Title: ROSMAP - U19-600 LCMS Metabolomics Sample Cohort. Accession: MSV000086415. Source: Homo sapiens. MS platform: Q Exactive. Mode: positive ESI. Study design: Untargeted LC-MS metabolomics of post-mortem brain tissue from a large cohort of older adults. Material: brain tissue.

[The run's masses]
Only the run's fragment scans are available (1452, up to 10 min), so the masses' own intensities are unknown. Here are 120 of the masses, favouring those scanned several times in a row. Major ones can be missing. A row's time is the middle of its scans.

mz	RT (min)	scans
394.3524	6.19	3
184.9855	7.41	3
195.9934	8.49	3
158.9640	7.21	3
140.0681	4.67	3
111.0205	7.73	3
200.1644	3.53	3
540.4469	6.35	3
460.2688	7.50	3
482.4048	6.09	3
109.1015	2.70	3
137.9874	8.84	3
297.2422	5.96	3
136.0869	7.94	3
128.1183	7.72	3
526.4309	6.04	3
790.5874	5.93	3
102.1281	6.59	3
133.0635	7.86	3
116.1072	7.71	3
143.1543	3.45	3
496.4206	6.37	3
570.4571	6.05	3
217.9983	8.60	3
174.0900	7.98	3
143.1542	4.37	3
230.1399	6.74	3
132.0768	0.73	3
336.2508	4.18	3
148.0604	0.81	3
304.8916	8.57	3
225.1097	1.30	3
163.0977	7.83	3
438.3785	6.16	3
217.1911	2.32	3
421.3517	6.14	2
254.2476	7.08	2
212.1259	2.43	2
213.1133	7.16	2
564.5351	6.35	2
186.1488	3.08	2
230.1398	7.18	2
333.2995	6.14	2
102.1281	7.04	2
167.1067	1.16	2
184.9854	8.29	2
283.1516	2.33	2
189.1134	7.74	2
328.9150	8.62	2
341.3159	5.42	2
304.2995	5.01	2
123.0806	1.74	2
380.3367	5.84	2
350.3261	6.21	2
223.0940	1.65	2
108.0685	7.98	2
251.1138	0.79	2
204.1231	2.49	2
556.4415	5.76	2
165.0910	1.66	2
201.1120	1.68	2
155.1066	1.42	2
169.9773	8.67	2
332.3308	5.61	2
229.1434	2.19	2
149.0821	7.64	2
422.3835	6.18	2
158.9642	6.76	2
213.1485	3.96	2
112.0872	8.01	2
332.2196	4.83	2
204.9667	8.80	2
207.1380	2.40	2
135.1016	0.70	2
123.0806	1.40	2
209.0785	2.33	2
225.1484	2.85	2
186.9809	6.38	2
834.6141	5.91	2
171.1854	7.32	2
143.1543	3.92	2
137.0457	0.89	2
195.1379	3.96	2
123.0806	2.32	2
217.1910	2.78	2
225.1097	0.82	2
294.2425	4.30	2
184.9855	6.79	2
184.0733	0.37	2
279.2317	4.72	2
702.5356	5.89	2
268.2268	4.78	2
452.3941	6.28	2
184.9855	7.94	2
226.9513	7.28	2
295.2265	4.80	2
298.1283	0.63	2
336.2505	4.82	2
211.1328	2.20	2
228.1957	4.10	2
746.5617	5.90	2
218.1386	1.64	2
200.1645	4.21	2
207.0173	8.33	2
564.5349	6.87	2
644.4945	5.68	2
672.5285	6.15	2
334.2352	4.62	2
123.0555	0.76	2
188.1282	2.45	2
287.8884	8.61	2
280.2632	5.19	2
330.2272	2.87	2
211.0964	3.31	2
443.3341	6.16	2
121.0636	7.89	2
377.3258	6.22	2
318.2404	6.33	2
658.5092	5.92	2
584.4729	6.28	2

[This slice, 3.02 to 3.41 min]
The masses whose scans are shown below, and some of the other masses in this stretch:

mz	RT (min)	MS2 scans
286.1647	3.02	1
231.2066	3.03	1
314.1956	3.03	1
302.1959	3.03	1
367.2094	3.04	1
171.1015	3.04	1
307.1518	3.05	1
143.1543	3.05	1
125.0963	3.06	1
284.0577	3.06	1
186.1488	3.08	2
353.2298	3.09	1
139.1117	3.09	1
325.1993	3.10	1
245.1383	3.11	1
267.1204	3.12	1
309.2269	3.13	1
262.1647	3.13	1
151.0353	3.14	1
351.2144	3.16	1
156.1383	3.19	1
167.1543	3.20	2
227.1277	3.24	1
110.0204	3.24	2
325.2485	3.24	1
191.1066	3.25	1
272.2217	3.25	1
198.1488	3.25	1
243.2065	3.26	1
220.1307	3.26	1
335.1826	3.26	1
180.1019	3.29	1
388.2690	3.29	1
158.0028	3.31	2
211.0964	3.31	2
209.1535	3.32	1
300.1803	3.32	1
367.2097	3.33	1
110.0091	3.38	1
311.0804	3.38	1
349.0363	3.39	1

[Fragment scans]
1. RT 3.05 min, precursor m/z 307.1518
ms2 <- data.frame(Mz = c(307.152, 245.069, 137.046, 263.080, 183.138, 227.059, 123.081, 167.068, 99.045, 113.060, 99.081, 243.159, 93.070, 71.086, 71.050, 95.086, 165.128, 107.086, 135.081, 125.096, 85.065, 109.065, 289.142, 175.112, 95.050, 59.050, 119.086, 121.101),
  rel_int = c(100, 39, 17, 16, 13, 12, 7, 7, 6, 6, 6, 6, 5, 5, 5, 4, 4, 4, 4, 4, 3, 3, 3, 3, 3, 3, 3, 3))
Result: Assigned product ions: 183.138 C11H19O2+, 137.046 C4H9O5+. Likely formula C15H24O5 ([M+Na]+, ion C15H24NaO5+).
Ranked candidates for C15H24O5 [M+Na]+: Dihydroartemisinin, CC1CCC2C(C)C(O)OC3OC4(C)CCC1C32OO4 21%; Merulin B, (rel)-, CC1(C)CCC(=O)C2(C)OOC3CC12CCC3(O)CO 6%; not listed 73%

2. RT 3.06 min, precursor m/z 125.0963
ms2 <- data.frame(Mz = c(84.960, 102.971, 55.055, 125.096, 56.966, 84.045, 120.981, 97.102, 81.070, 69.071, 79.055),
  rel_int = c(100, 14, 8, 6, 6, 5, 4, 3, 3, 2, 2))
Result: Likely formula C8H12O ([M+H]+, ion C8H13O+). Some main peaks are unassigned, so the spectrum may be mixed.

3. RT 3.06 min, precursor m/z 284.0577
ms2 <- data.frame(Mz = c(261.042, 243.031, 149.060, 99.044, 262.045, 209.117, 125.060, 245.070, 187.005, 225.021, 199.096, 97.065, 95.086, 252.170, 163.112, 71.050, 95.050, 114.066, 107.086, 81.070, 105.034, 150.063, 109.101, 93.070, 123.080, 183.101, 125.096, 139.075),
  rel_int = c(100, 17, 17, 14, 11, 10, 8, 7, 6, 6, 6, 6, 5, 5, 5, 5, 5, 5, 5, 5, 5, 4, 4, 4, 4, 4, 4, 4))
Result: Small ions: 125.060 C7H9O2+, 99.044 C5H7O2+, 97.065 C6H9O+, 95.086 C7H11+, 95.050 C6H7O+.

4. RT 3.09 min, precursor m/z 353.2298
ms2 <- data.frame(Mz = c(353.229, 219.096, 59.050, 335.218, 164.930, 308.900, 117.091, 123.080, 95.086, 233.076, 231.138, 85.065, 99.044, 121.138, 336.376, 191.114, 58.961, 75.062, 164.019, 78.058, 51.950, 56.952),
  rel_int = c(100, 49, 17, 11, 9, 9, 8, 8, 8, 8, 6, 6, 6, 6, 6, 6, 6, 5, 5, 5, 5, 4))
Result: Ion formula probably C18H34NaO5+. This scan alone may not settle the call.

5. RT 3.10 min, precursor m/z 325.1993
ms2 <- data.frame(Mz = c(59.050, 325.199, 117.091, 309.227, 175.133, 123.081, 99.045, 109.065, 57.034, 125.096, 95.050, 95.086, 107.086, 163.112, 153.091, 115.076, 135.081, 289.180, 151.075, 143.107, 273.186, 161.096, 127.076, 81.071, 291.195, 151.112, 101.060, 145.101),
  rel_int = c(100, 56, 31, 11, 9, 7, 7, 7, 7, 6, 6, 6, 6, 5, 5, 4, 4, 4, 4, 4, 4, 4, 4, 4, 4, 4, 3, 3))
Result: Small ions: 125.096 C8H13O+, 123.081 C8H11O+, 117.091 C6H13O2+, 109.065 C7H9O+, 99.045 C5H7O2+.

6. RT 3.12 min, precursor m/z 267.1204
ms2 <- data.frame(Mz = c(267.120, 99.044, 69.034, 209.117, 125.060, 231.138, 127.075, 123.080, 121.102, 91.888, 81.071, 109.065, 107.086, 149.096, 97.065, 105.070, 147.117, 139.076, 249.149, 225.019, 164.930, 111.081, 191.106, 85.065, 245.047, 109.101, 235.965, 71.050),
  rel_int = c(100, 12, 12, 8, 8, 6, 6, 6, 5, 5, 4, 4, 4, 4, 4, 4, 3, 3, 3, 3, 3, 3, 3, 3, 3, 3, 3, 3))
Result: Likely formula C12H20O5 ([M+Na]+, ion C12H20NaO5+). This scan alone may not settle the call.

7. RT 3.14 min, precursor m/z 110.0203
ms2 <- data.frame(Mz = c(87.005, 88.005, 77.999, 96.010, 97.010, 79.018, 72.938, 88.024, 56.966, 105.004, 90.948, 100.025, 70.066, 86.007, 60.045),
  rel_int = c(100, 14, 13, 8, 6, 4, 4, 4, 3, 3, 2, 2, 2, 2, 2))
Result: Reads as inorganic or metal-containing ion. This scan alone may not settle the call.

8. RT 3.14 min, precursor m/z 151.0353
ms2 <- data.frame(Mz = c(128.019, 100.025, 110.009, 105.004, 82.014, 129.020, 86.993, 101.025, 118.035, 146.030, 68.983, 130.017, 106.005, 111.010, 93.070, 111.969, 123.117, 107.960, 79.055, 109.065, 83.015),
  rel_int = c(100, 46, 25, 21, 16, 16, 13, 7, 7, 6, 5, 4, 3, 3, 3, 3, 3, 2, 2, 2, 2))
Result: Probably not a sample metabolite as such: magnesium adduct ion, MgC5H7N2O2+.

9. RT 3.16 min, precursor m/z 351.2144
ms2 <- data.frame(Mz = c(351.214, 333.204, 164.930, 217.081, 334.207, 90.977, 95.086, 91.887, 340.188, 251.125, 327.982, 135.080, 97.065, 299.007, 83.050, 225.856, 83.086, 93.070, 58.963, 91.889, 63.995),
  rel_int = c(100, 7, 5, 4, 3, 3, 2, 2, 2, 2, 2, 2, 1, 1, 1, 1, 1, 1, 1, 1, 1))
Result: Losses from the precursor: H2O to 333.204. Ion formula probably C18H32NaO5+. This scan alone may not settle the call.

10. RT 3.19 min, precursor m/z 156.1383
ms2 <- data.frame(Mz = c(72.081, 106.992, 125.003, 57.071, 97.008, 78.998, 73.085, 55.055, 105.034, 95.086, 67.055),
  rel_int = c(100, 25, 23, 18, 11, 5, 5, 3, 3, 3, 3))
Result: Likely formula C9H17NO ([M+H]+, ion C9H18NO+).

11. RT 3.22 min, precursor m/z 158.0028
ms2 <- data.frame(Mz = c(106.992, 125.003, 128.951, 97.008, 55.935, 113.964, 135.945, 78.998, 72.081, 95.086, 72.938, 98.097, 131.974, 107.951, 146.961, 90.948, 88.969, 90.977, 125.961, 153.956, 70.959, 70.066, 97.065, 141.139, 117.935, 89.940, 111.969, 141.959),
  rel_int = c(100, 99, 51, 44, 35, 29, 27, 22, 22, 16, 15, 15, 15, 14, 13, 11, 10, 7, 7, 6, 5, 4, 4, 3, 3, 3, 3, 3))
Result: No annotation.

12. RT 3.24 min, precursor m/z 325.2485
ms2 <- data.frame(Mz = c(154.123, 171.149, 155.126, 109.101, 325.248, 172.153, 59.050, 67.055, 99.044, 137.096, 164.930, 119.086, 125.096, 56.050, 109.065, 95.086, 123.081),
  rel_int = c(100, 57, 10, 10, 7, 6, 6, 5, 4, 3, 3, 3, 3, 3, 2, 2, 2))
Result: Likely formula C18H32N2O3 ([M+H]+, ion C18H33N2O3+).

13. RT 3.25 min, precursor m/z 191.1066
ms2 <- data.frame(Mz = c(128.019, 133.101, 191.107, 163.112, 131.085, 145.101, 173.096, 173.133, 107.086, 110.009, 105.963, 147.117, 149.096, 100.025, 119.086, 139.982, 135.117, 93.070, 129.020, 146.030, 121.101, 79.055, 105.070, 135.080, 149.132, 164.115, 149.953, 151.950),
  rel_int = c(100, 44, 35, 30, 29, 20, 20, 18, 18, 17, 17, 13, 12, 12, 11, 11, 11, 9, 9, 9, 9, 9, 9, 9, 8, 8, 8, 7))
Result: Losses from the precursor: H2O to 173.096, CO to 163.112, CH2O2 to 145.101, C2H4O2 to 131.085. Assigned product ions: 163.112 C11H15O+, 145.101 C11H13+, 133.101 C10H13+, 131.085 C10H11+. Composition C12H15O2+; not identified further.

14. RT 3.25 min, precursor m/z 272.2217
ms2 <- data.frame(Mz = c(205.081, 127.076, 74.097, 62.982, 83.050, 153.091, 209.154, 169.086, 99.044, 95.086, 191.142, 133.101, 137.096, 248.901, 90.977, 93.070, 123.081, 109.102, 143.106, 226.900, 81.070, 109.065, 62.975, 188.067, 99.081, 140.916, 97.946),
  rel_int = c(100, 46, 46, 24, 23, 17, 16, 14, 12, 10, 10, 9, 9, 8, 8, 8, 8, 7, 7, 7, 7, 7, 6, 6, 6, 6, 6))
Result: Ion formula probably C15H30NO3+.

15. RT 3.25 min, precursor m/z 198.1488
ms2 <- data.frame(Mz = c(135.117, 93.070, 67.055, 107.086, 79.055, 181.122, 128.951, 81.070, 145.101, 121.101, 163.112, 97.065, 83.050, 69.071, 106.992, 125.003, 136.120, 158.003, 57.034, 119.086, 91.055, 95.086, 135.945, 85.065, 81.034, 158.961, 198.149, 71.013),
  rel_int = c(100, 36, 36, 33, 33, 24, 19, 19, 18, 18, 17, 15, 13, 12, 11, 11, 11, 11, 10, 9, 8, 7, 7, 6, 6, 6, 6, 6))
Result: Losses from the precursor: NH3 to 181.122, H2O + NH3 to 163.112, C3H9NO2 to 107.086. Ion formula probably C11H20NO2+.

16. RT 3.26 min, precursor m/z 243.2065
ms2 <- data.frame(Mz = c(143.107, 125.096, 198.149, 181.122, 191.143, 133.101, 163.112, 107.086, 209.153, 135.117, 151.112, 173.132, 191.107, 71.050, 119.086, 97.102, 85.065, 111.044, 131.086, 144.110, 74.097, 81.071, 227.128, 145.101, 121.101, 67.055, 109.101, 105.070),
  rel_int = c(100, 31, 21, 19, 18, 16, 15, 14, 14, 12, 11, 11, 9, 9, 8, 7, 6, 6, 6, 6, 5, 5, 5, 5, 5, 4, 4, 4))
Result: Losses from the precursor: C2H7N to 198.149. Small ions: 143.107 C8H15O2+, 135.117 C10H15+, 125.096 C8H13O+, 97.102 C7H13+, 85.065 C5H9O+. Tentative formulas, best first: C13H27N2O2+, score 0.42.

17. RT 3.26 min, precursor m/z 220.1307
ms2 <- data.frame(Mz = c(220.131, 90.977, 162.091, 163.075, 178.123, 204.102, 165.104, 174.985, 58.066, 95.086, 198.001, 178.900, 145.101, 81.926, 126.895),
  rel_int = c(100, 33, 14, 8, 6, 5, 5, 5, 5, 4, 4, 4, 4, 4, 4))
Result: Reads as inorganic or metal-containing ion. This scan alone may not settle the call.

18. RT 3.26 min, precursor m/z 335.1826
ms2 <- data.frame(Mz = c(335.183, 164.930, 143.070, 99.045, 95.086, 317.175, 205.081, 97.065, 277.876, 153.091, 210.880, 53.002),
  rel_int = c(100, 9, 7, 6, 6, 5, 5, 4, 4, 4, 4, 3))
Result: Composition C17H28NaO5+; not identified further. Another ion of the same compound would help confirm this.

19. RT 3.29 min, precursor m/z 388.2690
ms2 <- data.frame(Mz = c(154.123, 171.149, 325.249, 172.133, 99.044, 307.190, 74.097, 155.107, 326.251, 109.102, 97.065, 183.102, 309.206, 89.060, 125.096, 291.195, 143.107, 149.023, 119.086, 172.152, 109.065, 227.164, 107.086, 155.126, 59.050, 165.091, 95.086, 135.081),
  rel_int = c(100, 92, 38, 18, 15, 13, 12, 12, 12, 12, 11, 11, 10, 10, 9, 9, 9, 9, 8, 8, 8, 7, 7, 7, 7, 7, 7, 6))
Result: Ion formula probably C20H38NO6+. This scan alone may not settle the call.

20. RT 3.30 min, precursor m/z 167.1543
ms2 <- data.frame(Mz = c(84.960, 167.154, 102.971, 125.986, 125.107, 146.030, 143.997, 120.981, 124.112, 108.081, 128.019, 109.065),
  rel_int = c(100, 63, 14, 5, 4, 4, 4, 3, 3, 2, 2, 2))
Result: Ion formula probably C10H19N2+. This spectrum alone may not be enough to confirm it. Some main peaks are unassigned, so the spectrum may be mixed.

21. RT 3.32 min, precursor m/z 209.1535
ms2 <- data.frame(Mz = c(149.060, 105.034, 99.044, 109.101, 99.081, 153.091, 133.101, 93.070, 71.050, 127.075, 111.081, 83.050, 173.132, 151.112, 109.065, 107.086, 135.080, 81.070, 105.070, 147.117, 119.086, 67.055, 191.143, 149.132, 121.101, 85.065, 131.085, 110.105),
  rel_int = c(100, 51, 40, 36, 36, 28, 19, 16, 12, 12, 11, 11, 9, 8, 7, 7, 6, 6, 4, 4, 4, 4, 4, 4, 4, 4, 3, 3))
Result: Losses from the precursor: C4H8 to 153.091. Fragment formulas: 109.101 C8H13+, 105.034 C7H5O+, 99.044 C5H7O2+. Likely formula C13H20O2 ([M+H]+, ion C13H21O2+).

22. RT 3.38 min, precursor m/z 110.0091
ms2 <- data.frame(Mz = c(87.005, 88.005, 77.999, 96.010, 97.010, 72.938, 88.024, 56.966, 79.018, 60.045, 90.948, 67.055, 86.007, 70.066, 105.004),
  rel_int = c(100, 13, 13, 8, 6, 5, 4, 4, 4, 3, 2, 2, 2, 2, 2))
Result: Probably not a sample metabolite as such: magnesium adduct ion, MgC3H4NO2+.

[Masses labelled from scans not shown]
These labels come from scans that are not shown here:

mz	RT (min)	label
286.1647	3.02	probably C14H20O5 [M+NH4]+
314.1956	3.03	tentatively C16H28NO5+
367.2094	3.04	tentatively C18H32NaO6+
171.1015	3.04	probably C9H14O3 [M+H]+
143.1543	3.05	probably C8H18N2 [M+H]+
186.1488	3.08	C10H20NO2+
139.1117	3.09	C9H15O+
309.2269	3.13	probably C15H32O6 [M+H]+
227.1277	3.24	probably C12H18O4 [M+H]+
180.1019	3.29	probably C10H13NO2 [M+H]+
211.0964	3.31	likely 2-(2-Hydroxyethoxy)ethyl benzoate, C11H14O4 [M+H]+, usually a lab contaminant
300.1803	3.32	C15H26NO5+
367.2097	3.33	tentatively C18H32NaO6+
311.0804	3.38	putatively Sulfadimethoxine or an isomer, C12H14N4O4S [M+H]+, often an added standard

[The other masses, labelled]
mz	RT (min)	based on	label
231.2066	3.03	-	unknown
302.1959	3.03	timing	probably [M+NH4]+ of the molecule that gives 307.1518 (C15H24O5)
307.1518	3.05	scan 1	probably C15H24O5 [M+Na]+
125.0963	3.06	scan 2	probably C8H12O [M+H]+ (the spectrum may be mixed)
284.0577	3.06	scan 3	unknown
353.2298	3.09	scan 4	tentatively C18H34NaO5+
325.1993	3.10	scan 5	unknown
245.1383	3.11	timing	probably [M+H]+ of the molecule that gives 267.1204 (C12H20O5)
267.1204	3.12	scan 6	probably C12H20O5 [M+Na]+
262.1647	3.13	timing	probably [M+NH4]+ of the molecule that gives 267.1204 (C12H20O5)
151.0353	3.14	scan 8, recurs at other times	probably a magnesium adduct ion (perhaps background, or a peak's tail)
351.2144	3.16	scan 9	tentatively C18H32NaO5+
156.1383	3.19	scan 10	probably C9H17NO [M+H]+
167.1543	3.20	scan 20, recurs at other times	tentatively C10H19N2+ (the spectrum may be mixed) (perhaps background, or a peak's tail)
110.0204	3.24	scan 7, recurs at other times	probably an inorganic or metal-containing ion (perhaps background, or a peak's tail)
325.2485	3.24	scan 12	probably C18H32N2O3 [M+H]+
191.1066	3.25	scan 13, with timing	probably [M+H-2H2O]+ of the molecule that gives 227.1277 (C12H18O4)
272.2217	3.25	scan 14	tentatively C15H30NO3+
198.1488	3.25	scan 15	tentatively C11H20NO2+
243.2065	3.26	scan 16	unknown
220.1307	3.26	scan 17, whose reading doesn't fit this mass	unknown
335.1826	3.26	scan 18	probably C17H28NaO5+
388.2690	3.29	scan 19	tentatively C20H38NO6+
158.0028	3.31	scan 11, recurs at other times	unknown (perhaps background, or a peak's tail)
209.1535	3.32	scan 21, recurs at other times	probably C13H20O2 [M+H]+ (perhaps background, or a peak's tail)
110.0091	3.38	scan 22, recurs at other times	probably a magnesium adduct ion (perhaps background, or a peak's tail)
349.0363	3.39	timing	probably [M+K]+ of the molecule that gives 311.0804 (putatively Sulfadimethoxine or an isomer), often an added standard

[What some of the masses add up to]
- At 3.05 min, 2 masses probably come from one molecule, C15H24O5: 307.1518 [M+Na]+ and 302.1959 [M+NH4]+.
- At 3.12 min, 3 masses probably come from one molecule, C12H20O5: 267.1204 [M+Na]+, 245.1383 [M+H]+ and 262.1647 [M+NH4]+.
- At 3.24 min, 2 masses probably come from one molecule, C12H18O4: 227.1277 [M+H]+ and 191.1066 [M+H-2H2O]+.
- At 3.38 min, 2 masses probably come from one molecule, putatively Sulfadimethoxine or an isomer (C12H14N4O4S), often an added standard: 311.0804 [M+H]+ and 349.0363 [M+K]+.